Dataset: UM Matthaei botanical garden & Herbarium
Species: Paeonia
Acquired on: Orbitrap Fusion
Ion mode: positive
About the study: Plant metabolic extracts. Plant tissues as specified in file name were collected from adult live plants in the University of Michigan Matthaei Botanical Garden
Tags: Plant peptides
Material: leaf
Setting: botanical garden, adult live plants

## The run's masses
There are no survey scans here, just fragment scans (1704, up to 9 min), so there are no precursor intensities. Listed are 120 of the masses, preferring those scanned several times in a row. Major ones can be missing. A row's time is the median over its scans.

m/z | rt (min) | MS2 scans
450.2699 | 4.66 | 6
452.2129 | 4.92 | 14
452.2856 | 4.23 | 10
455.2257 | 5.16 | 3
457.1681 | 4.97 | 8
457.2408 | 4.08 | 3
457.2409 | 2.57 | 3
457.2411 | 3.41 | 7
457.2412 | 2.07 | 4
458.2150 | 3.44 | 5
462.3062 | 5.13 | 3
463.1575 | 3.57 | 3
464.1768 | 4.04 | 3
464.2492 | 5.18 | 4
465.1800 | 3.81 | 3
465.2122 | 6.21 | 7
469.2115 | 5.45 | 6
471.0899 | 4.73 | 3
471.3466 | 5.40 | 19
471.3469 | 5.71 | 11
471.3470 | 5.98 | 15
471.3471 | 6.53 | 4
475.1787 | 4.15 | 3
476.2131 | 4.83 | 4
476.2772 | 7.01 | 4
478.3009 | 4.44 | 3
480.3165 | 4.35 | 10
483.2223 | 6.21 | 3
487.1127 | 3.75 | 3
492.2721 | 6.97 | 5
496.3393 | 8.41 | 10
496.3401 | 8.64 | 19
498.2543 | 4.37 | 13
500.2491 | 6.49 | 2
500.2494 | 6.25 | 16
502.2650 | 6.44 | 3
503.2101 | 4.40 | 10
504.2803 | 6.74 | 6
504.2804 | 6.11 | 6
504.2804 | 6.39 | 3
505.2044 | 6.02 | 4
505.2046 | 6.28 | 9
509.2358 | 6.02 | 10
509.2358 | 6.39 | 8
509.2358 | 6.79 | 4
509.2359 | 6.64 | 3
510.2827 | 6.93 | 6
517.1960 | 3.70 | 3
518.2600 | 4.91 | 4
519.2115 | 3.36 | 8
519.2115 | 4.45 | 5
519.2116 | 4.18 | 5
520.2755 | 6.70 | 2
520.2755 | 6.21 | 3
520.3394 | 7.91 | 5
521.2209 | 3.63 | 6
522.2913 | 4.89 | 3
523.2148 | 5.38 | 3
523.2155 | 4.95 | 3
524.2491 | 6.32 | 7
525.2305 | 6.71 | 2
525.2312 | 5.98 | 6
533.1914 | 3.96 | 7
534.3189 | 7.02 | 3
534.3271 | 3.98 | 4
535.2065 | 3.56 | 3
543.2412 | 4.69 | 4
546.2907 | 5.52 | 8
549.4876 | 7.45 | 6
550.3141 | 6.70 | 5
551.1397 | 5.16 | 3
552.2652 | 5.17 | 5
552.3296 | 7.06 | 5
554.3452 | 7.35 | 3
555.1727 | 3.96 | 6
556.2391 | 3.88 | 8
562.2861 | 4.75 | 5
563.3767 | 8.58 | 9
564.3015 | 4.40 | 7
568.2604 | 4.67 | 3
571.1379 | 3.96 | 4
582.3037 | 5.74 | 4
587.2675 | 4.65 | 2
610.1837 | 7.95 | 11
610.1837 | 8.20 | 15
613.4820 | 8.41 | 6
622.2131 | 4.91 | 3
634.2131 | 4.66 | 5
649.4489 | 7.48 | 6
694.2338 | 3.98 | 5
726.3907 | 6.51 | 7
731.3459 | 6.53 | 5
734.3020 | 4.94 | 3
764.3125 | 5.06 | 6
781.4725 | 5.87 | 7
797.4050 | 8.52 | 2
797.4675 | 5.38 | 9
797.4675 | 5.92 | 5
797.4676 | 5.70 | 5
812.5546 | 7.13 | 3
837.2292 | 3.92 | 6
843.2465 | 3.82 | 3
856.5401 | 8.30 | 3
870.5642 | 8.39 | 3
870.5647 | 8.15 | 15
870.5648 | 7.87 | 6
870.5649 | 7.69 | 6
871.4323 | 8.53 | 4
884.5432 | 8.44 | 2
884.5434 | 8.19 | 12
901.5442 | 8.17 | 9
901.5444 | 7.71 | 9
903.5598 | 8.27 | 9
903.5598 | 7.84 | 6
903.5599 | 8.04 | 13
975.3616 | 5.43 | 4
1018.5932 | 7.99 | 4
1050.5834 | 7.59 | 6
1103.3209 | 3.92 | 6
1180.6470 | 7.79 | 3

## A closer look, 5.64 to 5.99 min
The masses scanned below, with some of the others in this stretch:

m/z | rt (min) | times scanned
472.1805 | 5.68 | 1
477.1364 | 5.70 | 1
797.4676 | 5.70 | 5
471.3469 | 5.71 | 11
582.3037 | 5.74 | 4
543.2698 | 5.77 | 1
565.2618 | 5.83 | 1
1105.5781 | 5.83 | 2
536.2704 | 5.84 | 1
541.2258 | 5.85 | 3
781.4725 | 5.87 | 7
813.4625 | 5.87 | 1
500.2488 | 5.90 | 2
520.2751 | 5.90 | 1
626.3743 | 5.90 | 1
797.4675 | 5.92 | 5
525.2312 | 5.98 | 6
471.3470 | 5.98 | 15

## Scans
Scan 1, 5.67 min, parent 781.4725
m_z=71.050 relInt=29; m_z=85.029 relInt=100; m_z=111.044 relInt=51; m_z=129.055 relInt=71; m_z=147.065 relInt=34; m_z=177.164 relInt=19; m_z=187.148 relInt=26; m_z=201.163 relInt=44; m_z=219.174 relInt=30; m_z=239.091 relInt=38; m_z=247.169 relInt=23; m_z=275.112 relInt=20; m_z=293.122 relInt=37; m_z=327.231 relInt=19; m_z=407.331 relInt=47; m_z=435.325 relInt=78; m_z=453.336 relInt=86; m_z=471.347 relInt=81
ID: [M+H]+ of C42H68O13; a weak lead is CC1OC(OC2CCC3(C)C(CCC4(C)C3CC=C3C5CC(C)(C)CCC5(C(=O)O)CCC34C)C2(C)CO)C(OC2OC(CO)C(O)C(O)C2O)C(O)C1O or something close to it. Confidence 0.50.
Assigned peaks:
  71.050 C4H7O+
  85.029 C4H5O2+
  111.044 C6H7O2+
  129.055 C6H9O3+
  147.065 C6H11O4+
  177.164 C13H21+
  187.148 C14H19+
  201.163 C15H21+
  219.174 C15H23O+
  239.091 C12H15O5+
  247.169 C16H23O2+
  275.112 C12H19O7+
  293.122 C12H21O8+
  327.231 C22H31O2+
  407.331 C29H43O+
  435.325 C30H43O2+
  453.336 C30H45O3+
  471.347 C30H47O4+

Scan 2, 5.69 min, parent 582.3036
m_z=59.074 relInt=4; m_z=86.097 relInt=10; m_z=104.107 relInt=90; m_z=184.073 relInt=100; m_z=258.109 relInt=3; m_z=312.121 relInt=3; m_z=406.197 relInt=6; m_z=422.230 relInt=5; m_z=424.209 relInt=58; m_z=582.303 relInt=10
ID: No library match. Formula candidates: C26H49NO11P+ 0.67; C31H45NNaO8+ 0.32. Top candidate: [M+H]+ of C26H48NO11P. Assuming C26H49NO11P+: fragment formulas: 424.209 C18H35NO8P+, 422.230 C19H37NO7P+, 184.073 C5H15NO4P+, 104.107 C5H14NO+, 86.097 C5H12N+.

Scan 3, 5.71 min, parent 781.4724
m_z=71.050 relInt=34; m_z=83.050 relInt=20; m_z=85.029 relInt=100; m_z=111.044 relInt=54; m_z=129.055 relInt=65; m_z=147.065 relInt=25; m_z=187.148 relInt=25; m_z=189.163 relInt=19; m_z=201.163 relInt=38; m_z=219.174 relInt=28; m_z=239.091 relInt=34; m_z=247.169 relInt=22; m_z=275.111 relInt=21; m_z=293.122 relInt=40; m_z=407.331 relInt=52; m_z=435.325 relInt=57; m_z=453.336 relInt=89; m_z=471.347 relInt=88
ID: [M+H]+ of C42H68O13; a weak lead is CC1OC(OC2CCC3(C)C(CCC4(C)C3CC=C3C5CC(C)(C)CCC5(C(=O)O)CCC34C)C2(C)CO)C(OC2OC(CO)C(O)C(O)C2O)C(O)C1O or something close to it. Confidence 0.50.
Assigned peaks:
  71.050 C4H7O+
  83.050 C5H7O+
  85.029 C4H5O2+
  111.044 C6H7O2+
  129.055 C6H9O3+
  147.065 C6H11O4+
  187.148 C14H19+
  189.163 C14H21+
  201.163 C15H21+
  219.174 C15H23O+
  239.091 C12H15O5+
  247.169 C16H23O2+
  293.122 C12H21O8+
  407.331 C29H43O+
  453.336 C30H45O3+
  471.347 C30H47O4+

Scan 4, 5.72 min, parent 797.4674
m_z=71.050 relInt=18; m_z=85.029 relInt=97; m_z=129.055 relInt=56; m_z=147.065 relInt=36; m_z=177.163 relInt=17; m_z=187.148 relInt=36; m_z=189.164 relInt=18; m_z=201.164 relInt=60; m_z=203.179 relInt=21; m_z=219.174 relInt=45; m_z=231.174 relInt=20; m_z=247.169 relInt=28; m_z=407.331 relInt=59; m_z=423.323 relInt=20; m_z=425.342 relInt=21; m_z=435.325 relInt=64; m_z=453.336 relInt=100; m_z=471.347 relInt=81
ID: C42H69O14+; most likely C42H68O14 as [M+H]+. No structure assigned. Confidence 0.99. Class: Prenol lipids.
Assigned peaks:
  71.050 C4H7O+
  85.029 C4H5O2+
  129.055 C6H9O3+
  147.065 C6H11O4+
  177.163 C13H21+
  187.148 C14H19+
  189.164 C14H21+
  201.164 C15H21+
  203.179 C15H23+
  219.174 C15H23O+
  231.174 C16H23O+
  247.169 C16H23O2+
  407.331 C29H43O+
  425.342 C29H45O2+
  435.325 C30H43O2+
  453.336 C30H45O3+
  471.347 C30H47O4+

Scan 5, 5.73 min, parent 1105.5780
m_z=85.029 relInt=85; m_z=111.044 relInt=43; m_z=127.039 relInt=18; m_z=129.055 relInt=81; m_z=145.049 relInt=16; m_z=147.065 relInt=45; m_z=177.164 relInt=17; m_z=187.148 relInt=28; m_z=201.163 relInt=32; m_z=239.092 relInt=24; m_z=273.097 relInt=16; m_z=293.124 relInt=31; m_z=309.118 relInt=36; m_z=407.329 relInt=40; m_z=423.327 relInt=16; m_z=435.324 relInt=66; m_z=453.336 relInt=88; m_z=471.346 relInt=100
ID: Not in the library, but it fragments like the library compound (CC1OC(OC2C(CO)OC(OC3C(O)C(CO)OC(OC4CCC5(C)C(CCC6(C)C5C=CC57OCC8(CCC(C)(C)CC85)C(O)CC67C)C4(C)CO)C3OC3OC(C)C(O)C(O)C3O)C(O)C2O)C(O)C(O)C1O) offset by +15.9949 = +O. Ion C54H89O23+, neutral C54H88O23. The formula is firmer than the structure.
Assigned peaks:
  85.029 C4H5O2+
  111.044 C6H7O2+
  127.039 C6H7O3+
  129.055 C6H9O3+
  145.049 C6H9O4+
  147.065 C6H11O4+
  187.148 C14H19+
  201.163 C15H21+
  239.092 C12H15O5+
  273.097 C12H17O7+
  309.118 C12H21O9+
  423.327 C29H43O2+
  453.336 C30H45O3+

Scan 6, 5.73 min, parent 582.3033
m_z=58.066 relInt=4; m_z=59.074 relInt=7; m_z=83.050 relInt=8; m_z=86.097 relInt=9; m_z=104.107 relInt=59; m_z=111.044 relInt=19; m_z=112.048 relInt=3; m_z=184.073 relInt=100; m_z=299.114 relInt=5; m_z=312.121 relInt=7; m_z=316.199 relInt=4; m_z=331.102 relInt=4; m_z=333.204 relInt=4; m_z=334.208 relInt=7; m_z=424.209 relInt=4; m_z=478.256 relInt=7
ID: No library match. No formula scored well. Low-mass fragments fit 111.044 C6H7O2+, 104.107 C5H14NO+, 86.097 C5H12N+, 83.050 C5H7O+.

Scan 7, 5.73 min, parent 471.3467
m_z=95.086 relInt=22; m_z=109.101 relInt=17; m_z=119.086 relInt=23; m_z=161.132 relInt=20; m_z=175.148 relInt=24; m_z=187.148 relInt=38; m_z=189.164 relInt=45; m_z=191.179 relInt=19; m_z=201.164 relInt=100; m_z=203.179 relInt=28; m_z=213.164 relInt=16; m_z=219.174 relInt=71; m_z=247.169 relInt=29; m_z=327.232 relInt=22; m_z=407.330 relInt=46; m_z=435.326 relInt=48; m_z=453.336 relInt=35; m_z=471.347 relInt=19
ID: Composition C30H47O4+; not identified further. Confidence 1.00. Class: Prenol lipids.
Assigned peaks:
  95.086 C7H11+
  109.101 C8H13+
  119.086 C9H11+
  161.132 C12H17+
  175.148 C13H19+
  187.148 C14H19+
  189.164 C14H21+
  191.179 C14H23+
  201.164 C15H21+
  203.179 C15H23+
  213.164 C16H21+
  219.174 C15H23O+
  247.169 C16H23O2+
  327.232 C22H31O2+
  407.330 C29H43O+ loss of CH2O2 + H2O
  435.326 C30H43O2+ loss of 2 H2O
  453.336 C30H45O3+ loss of H2O
  471.347 C30H47O4+ (precursor)

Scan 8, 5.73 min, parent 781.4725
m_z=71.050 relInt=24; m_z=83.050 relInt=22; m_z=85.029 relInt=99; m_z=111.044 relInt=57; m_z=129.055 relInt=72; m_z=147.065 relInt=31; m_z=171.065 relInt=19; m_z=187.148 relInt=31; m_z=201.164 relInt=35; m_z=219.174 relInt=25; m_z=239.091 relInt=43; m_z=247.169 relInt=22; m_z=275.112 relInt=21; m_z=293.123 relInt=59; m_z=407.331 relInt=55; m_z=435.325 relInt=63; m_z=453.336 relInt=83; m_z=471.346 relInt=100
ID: [M+H]+ of C42H68O13; a weak lead is CC1OC(OC2CCC3(C)C(CCC4(C)C3CC=C3C5CC(C)(C)CCC5(C(=O)O)CCC34C)C2(C)CO)C(OC2OC(CO)C(O)C(O)C2O)C(O)C1O or something close to it. Confidence 0.50.
Assigned peaks:
  71.050 C4H7O+
  83.050 C5H7O+
  85.029 C4H5O2+
  111.044 C6H7O2+
  129.055 C6H9O3+
  147.065 C6H11O4+
  171.065 C8H11O4+
  187.148 C14H19+
  201.164 C15H21+
  219.174 C15H23O+
  239.091 C12H15O5+
  247.169 C16H23O2+
  275.112 C12H19O7+
  293.123 C12H21O8+
  407.331 C29H43O+
  435.325 C30H43O2+
  453.336 C30H45O3+
  471.346 C30H47O4+

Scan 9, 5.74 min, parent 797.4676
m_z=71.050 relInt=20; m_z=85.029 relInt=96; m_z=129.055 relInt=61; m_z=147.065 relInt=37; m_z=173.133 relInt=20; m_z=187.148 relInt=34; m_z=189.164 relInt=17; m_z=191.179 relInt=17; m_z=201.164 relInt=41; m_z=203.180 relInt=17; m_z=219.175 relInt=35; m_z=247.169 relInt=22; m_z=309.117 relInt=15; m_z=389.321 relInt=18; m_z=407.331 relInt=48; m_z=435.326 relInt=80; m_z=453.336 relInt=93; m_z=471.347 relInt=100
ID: C42H69O14+; most likely C42H68O14 as [M+H]+. No structure assigned. Confidence 0.99. Class: Prenol lipids.
Assigned peaks:
  71.050 C4H7O+
  85.029 C4H5O2+
  129.055 C6H9O3+
  147.065 C6H11O4+
  173.133 C13H17+
  187.148 C14H19+
  189.164 C14H21+
  191.179 C14H23+
  201.164 C15H21+
  203.180 C15H23+
  219.175 C15H23O+
  247.169 C16H23O2+
  389.321 C29H41+
  407.331 C29H43O+
  435.326 C30H43O2+
  453.336 C30H45O3+
  471.347 C30H47O4+

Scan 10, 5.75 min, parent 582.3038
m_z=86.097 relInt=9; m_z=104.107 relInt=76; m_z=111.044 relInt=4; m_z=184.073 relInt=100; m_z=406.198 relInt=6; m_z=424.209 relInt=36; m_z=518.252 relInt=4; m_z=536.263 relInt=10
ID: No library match. Formula candidates: C31H45NNaO8+ 0.32. Precursor loses C2H6O to 536.263. Low-mass fragments fit 104.107 C5H14NO+, 86.097 C5H12N+.

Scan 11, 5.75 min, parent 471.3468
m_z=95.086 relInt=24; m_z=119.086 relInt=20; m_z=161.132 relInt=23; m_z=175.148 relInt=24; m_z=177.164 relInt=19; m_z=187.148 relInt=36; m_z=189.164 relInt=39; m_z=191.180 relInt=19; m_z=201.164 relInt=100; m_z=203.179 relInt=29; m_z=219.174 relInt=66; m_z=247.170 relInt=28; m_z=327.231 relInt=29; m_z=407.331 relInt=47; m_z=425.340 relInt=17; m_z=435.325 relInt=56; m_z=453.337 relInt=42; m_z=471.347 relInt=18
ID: Composition C30H47O4+; not identified further. Confidence 1.00. Class: Prenol lipids.
Assigned peaks:
  95.086 C7H11+
  119.086 C9H11+
  161.132 C12H17+
  175.148 C13H19+
  177.164 C13H21+
  187.148 C14H19+
  189.164 C14H21+
  191.180 C14H23+
  201.164 C15H21+
  203.179 C15H23+
  219.174 C15H23O+
  247.170 C16H23O2+
  327.231 C22H31O2+
  407.331 C29H43O+ loss of CH2O2 + H2O
  435.325 C30H43O2+ loss of 2 H2O
  453.337 C30H45O3+ loss of H2O
  471.347 C30H47O4+ (precursor)

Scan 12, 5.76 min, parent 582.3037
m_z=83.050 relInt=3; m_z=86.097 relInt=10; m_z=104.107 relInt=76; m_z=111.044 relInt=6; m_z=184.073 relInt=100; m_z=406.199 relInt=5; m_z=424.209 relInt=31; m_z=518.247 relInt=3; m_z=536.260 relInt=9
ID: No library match. No formula scored well. Low-mass fragments fit 111.044 C6H7O2+, 104.107 C5H14NO+, 86.097 C5H12N+.

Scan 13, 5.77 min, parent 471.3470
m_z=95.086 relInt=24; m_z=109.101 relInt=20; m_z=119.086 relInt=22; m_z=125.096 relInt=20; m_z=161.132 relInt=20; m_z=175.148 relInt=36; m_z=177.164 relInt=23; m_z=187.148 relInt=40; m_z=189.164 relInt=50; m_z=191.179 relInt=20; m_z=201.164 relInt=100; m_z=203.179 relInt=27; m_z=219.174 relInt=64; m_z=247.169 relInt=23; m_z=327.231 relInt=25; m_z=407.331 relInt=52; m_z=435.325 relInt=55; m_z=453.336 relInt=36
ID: Composition C30H47O4+; not identified further. Confidence 1.00. Class: Prenol lipids.
Assigned peaks:
  95.086 C7H11+
  109.101 C8H13+
  119.086 C9H11+
  125.096 C8H13O+
  161.132 C12H17+
  175.148 C13H19+
  177.164 C13H21+
  187.148 C14H19+
  189.164 C14H21+
  191.179 C14H23+
  201.164 C15H21+
  203.179 C15H23+
  219.174 C15H23O+
  247.169 C16H23O2+
  327.231 C22H31O2+
  407.331 C29H43O+ loss of CH2O2 + H2O
  435.325 C30H43O2+ loss of 2 H2O
  453.336 C30H45O3+ loss of H2O

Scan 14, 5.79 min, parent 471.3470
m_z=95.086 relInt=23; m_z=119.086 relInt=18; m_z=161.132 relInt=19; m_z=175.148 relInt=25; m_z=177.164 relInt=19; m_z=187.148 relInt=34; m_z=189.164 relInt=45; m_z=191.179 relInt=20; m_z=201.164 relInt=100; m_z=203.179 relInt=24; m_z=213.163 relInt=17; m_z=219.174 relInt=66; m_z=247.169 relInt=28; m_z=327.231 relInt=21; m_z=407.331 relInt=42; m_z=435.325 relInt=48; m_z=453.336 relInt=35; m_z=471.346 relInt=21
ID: Composition C30H47O4+; not identified further. Confidence 1.00. Class: Prenol lipids.
Assigned peaks:
  95.086 C7H11+
  119.086 C9H11+
  161.132 C12H17+
  175.148 C13H19+
  177.164 C13H21+
  187.148 C14H19+
  189.164 C14H21+
  191.179 C14H23+
  201.164 C15H21+
  203.179 C15H23+
  213.163 C16H21+
  219.174 C15H23O+
  247.169 C16H23O2+
  327.231 C22H31O2+
  407.331 C29H43O+ loss of CH2O2 + H2O
  435.325 C30H43O2+ loss of 2 H2O
  453.336 C30H45O3+ loss of H2O
  471.346 C30H47O4+ (precursor)

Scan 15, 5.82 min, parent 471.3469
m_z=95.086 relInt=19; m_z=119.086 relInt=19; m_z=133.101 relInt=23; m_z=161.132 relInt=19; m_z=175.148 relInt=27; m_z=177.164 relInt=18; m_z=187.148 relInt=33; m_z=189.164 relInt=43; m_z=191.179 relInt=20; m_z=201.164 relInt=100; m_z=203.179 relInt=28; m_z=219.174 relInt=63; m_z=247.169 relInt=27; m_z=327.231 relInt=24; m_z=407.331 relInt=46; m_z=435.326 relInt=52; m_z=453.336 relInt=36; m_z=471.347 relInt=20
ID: Composition C30H47O4+; not identified further. Confidence 1.00. Class: Prenol lipids.
Assigned peaks:
  95.086 C7H11+
  119.086 C9H11+
  133.101 C10H13+
  161.132 C12H17+
  175.148 C13H19+
  177.164 C13H21+
  187.148 C14H19+
  189.164 C14H21+
  191.179 C14H23+
  201.164 C15H21+
  203.179 C15H23+
  219.174 C15H23O+
  247.169 C16H23O2+
  327.231 C22H31O2+
  407.331 C29H43O+ loss of CH2O2 + H2O
  435.326 C30H43O2+ loss of 2 H2O
  453.336 C30H45O3+ loss of H2O
  471.347 C30H47O4+ (precursor)

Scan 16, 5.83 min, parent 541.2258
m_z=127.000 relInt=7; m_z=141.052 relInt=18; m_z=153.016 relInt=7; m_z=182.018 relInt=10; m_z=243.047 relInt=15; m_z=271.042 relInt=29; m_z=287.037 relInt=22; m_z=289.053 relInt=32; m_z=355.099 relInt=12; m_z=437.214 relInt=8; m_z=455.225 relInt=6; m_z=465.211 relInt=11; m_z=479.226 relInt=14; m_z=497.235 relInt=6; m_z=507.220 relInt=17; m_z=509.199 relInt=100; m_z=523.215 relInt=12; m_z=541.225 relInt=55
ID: C24H38NaO12+; most likely C24H38O12 as [M+Na]+. No structure assigned. Confidence 0.96.
Assigned peaks:
  127.000 C3H4NaO4+
  141.052 C5H10NaO3+
  153.016 C5H6NaO4+
  243.047 C8H12NaO7+
  271.042 C9H12NaO8+
  287.037 C9H12NaO9+
  289.053 C9H14NaO9+
  437.214 C21H34NaO8+
  455.225 C21H36NaO9+ loss of C3H2O3
  479.226 C23H36NaO9+ loss of CH2O3
  509.199 C23H34NaO11+ loss of CH4O
  523.215 C24H36NaO11+ loss of H2O
  541.225 C24H38NaO12+ (precursor)

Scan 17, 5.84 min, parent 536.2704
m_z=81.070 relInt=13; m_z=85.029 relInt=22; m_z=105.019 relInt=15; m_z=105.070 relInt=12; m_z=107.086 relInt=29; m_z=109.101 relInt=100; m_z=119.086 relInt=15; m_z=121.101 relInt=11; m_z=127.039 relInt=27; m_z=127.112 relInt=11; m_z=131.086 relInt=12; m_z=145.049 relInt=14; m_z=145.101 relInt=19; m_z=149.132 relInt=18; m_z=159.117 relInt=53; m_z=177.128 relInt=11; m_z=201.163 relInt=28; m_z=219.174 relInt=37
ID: C24H42NO12+; most likely C24H38O12 as [M+NH4]+. No structure assigned. Confidence 0.93.
Assigned peaks:
  81.070 C6H9+
  85.029 C4H5O2+
  105.019 C3H5O4+
  105.070 C8H9+
  107.086 C8H11+
  109.101 C8H13+
  119.086 C9H11+
  121.101 C9H13+
  127.039 C6H7O3+
  127.112 C8H15O+
  131.086 C10H11+
  145.049 C6H9O4+
  145.101 C11H13+
  149.132 C11H17+
  159.117 C12H15+
  177.128 C12H17O+
  201.163 C15H21+
  219.174 C15H23O+

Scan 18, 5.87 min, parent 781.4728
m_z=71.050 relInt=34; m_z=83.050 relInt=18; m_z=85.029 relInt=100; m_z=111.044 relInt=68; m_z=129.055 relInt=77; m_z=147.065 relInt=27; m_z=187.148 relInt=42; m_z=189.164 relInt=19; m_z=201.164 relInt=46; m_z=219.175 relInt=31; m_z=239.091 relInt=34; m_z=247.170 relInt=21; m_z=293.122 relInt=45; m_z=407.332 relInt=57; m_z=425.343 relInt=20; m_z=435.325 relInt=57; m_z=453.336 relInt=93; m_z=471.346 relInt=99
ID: [M+H]+ of C42H68O13; a weak lead is CC1OC(OC2CCC3(C)C(CCC4(C)C3CC=C3C5CC(C)(C)CCC5(C(=O)O)CCC34C)C2(C)CO)C(OC2OC(CO)C(O)C(O)C2O)C(O)C1O or something close to it. Confidence 0.50.
Assigned peaks:
  71.050 C4H7O+
  83.050 C5H7O+
  85.029 C4H5O2+
  111.044 C6H7O2+
  129.055 C6H9O3+
  147.065 C6H11O4+
  187.148 C14H19+
  189.164 C14H21+
  201.164 C15H21+
  219.175 C15H23O+
  239.091 C12H15O5+
  247.170 C16H23O2+
  407.332 C29H43O+
  425.343 C29H45O2+
  435.325 C30H43O2+
  453.336 C30H45O3+
  471.346 C30H47O4+

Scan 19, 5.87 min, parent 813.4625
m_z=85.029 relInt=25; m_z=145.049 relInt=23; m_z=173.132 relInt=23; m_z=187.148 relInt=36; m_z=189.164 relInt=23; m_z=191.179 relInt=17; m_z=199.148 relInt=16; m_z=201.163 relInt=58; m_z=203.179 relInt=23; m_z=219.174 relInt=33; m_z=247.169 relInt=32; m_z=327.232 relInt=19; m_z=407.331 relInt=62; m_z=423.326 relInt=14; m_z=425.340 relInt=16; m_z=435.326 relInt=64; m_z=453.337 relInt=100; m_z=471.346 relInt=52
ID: Likely 3-Glu-28-Glu-Bayogenin (NMR), CC1(C)CCC2(C(=O)OC3OC(CO)C(O)C(O)C3O)CCC3(C)C(=CCC4C5(C)CC(O)C(OC6OC(CO)C(O)C(O)C6O)C(C)(CO)C5CCC43C)C2C1 or a close isomer (C42H68O15, [M+H]+). Confidence 0.87. Class: Prenol lipids.
Assigned peaks:
  85.029 C4H5O2+
  145.049 C6H9O4+
  173.132 C13H17+
  187.148 C14H19+
  189.164 C14H21+
  191.179 C14H23+
  199.148 C15H19+
  201.163 C15H21+
  203.179 C15H23+
  219.174 C15H23O+
  247.169 C16H23O2+
  327.232 C22H31O2+
  407.331 C29H43O+
  423.326 C29H43O2+
  435.326 C30H43O2+
  453.337 C30H45O3+
  471.346 C30H47O4+

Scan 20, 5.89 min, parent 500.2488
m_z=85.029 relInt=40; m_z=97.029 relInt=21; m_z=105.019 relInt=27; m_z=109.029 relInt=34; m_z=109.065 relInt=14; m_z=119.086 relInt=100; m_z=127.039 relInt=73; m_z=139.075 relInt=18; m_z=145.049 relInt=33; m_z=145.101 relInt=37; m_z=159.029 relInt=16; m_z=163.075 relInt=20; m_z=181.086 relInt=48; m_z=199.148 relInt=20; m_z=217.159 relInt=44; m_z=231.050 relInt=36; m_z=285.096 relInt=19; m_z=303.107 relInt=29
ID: C24H38NO10+; most likely C24H34O10 as [M+NH4]+. No structure assigned. Confidence 0.86.
Assigned peaks:
  85.029 C4H5O2+
  97.029 C5H5O2+
  105.019 C3H5O4+
  109.029 C6H5O2+
  109.065 C7H9O+
  119.086 C9H11+
  127.039 C6H7O3+
  139.075 C8H11O2+
  145.049 C6H9O4+
  145.101 C11H13+
  159.029 C6H7O5+
  163.075 C10H11O2+
  181.086 C10H13O3+
  199.148 C15H19+
  217.159 C15H21O+
  231.050 C9H11O7+
  285.096 C13H17O7+
  303.107 C13H19O8+

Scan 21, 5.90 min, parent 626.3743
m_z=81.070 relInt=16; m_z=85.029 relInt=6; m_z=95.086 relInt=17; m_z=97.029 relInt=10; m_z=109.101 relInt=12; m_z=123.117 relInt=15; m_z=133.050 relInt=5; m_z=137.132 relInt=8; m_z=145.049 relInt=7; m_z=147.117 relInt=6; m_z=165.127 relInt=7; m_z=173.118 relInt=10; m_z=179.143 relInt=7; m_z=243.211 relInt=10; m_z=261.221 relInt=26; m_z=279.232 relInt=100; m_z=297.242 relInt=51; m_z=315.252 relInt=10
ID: Best ion formula, uncertain: C29H56NO13+. Confidence 0.73.
Assigned peaks:
  81.070 C6H9+
  85.029 C4H5O2+
  95.086 C7H11+
  97.029 C5H5O2+
  109.101 C8H13+
  123.117 C9H15+
  133.050 C5H9O4+
  137.132 C10H17+
  145.049 C6H9O4+
  147.117 C11H15+
  165.127 C11H17O+
  173.118 C9H17O3+
  179.143 C12H19O+
  243.211 C18H27+
  261.221 C18H29O+
  279.232 C18H31O2+
  297.242 C18H33O3+
  315.252 C18H35O4+

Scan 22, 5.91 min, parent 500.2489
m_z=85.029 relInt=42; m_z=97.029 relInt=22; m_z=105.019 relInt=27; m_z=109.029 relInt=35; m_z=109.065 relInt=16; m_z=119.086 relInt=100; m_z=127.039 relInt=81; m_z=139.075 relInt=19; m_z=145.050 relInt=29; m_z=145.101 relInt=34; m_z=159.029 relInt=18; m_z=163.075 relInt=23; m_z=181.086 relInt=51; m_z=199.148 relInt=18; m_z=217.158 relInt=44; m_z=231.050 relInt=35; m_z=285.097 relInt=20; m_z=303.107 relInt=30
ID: C24H38NO10+; most likely C24H34O10 as [M+NH4]+. No structure assigned. Confidence 0.86.
Assigned peaks:
  85.029 C4H5O2+
  97.029 C5H5O2+
  105.019 C3H5O4+
  109.029 C6H5O2+
  109.065 C7H9O+
  119.086 C9H11+
  127.039 C6H7O3+
  139.075 C8H11O2+
  145.050 C6H9O4+
  145.101 C11H13+
  159.029 C6H7O5+
  163.075 C10H11O2+
  181.086 C10H13O3+
  199.148 C15H19+
  217.158 C15H21O+
  231.050 C9H11O7+
  285.097 C13H17O7+
  303.107 C13H19O8+

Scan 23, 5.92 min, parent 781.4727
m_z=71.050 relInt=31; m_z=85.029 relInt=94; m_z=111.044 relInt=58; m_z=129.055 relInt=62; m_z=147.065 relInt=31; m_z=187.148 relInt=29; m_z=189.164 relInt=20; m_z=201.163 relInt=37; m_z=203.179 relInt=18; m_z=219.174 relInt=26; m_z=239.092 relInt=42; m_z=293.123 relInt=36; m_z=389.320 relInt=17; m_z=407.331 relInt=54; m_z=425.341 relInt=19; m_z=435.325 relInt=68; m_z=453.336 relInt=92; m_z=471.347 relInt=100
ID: [M+H]+ of C42H68O13; a weak lead is CC1OC(OC2CCC3(C)C(CCC4(C)C3CC=C3C5CC(C)(C)CCC5(C(=O)O)CCC34C)C2(C)CO)C(OC2OC(CO)C(O)C(O)C2O)C(O)C1O or something close to it. Confidence 0.50.
Assigned peaks:
  71.050 C4H7O+
  85.029 C4H5O2+
  111.044 C6H7O2+
  129.055 C6H9O3+
  147.065 C6H11O4+
  187.148 C14H19+
  189.164 C14H21+
  201.163 C15H21+
  203.179 C15H23+
  219.174 C15H23O+
  239.092 C12H15O5+
  293.123 C12H21O8+
  389.320 C29H41+
  407.331 C29H43O+
  425.341 C29H45O2+
  435.325 C30H43O2+
  453.336 C30H45O3+
  471.347 C30H47O4+

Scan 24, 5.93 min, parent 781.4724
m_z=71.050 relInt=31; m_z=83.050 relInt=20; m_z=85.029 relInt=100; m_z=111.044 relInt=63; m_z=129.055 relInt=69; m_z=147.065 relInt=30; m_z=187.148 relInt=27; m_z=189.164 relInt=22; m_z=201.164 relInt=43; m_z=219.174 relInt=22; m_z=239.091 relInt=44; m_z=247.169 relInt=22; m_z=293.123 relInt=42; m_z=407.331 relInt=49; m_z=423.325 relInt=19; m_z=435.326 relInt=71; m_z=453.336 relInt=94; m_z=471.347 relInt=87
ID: [M+H]+ of C42H68O13; a weak lead is CC1OC(OC2CCC3(C)C(CCC4(C)C3CC=C3C5CC(C)(C)CCC5(C(=O)O)CCC34C)C2(C)CO)C(OC2OC(CO)C(O)C(O)C2O)C(O)C1O or something close to it. Confidence 0.50.
Assigned peaks:
  71.050 C4H7O+
  83.050 C5H7O+
  85.029 C4H5O2+
  111.044 C6H7O2+
  129.055 C6H9O3+
  147.065 C6H11O4+
  187.148 C14H19+
  189.164 C14H21+
  201.164 C15H21+
  219.174 C15H23O+
  239.091 C12H15O5+
  247.169 C16H23O2+
  293.123 C12H21O8+
  407.331 C29H43O+
  423.325 C29H43O2+
  435.326 C30H43O2+
  453.336 C30H45O3+
  471.347 C30H47O4+

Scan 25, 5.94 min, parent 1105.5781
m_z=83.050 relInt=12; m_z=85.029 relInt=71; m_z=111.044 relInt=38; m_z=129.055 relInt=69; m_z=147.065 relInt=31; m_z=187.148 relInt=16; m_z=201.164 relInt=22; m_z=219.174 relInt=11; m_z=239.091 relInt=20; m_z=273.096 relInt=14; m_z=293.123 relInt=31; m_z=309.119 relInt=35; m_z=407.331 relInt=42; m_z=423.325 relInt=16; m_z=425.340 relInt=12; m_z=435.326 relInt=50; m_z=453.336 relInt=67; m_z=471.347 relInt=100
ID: C54H89O23+; most likely C54H88O23 as [M+H]+. No structure assigned. Confidence 0.97.
Assigned peaks:
  83.050 C5H7O+
  85.029 C4H5O2+
  111.044 C6H7O2+
  129.055 C6H9O3+
  147.065 C6H11O4+
  187.148 C14H19+
  201.164 C15H21+
  219.174 C15H23O+
  239.091 C12H15O5+
  293.123 C12H21O8+
  309.119 C12H21O9+
  407.331 C29H43O+
  423.325 C29H43O2+
  435.326 C30H43O2+
  453.336 C30H45O3+
  471.347 C30H47O4+

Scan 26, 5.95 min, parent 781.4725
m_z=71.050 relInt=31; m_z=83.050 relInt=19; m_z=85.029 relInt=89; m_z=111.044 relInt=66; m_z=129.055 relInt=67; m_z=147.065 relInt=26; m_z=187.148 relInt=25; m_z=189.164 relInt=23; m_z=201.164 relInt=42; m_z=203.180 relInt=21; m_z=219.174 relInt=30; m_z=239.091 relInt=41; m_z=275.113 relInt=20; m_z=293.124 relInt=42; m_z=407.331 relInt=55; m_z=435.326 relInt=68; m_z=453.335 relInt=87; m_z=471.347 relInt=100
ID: [M+H]+ of C42H68O13; a weak lead is CC1OC(OC2CCC3(C)C(CCC4(C)C3CC=C3C5CC(C)(C)CCC5(C(=O)O)CCC34C)C2(C)CO)C(OC2OC(CO)C(O)C(O)C2O)C(O)C1O or something close to it. Confidence 0.50.
Assigned peaks:
  71.050 C4H7O+
  83.050 C5H7O+
  85.029 C4H5O2+
  111.044 C6H7O2+
  129.055 C6H9O3+
  147.065 C6H11O4+
  187.148 C14H19+
  189.164 C14H21+
  201.164 C15H21+
  203.180 C15H23+
  219.174 C15H23O+
  239.091 C12H15O5+
  275.113 C12H19O7+
  293.124 C12H21O8+
  407.331 C29H43O+
  435.326 C30H43O2+
  471.347 C30H47O4+

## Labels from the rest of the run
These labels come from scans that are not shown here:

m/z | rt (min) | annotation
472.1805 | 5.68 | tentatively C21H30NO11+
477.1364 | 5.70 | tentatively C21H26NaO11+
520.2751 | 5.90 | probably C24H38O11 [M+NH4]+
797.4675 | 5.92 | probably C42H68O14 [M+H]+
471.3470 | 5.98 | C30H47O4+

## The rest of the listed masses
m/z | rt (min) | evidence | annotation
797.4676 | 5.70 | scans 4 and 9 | probably C42H68O14 [M+H]+
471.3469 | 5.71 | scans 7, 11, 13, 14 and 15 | C30H47O4+
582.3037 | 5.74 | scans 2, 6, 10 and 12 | unknown
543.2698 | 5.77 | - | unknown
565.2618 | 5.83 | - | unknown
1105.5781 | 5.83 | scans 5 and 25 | probably C54H88O23 [M+H]+
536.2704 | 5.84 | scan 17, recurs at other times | probably C24H38O12 [M+NH4]+ (perhaps background, or a peak's tail)
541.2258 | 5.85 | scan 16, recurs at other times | probably C24H38O12 [M+Na]+ (perhaps background, or a peak's tail)
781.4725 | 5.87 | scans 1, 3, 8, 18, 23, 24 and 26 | tentatively CC1OC(OC2CCC3(C)C(CCC4(C)C3CC=C3C5CC(C)(C)CCC5(C(=O)O)CCC34C)C2(C)CO)C(OC2OC(CO)C(O)C(O)C2O)C(O)C1O or an isomer, C42H68O13 [M+H]+
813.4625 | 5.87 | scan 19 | likely 3-Glu-28-Glu-Bayogenin (NMR) or an isomer, C42H68O15 [M+H]+
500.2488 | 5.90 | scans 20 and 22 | probably C24H34O10 [M+NH4]+
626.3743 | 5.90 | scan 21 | tentatively C29H56NO13+
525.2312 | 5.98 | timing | probably [M+Na]+ of the molecule that gives 520.2751 (C24H38O11)

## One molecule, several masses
- At 5.90 min, 2 masses probably come from one molecule, C24H38O11: 520.2751 [M+NH4]+ and 525.2312 [M+Na]+.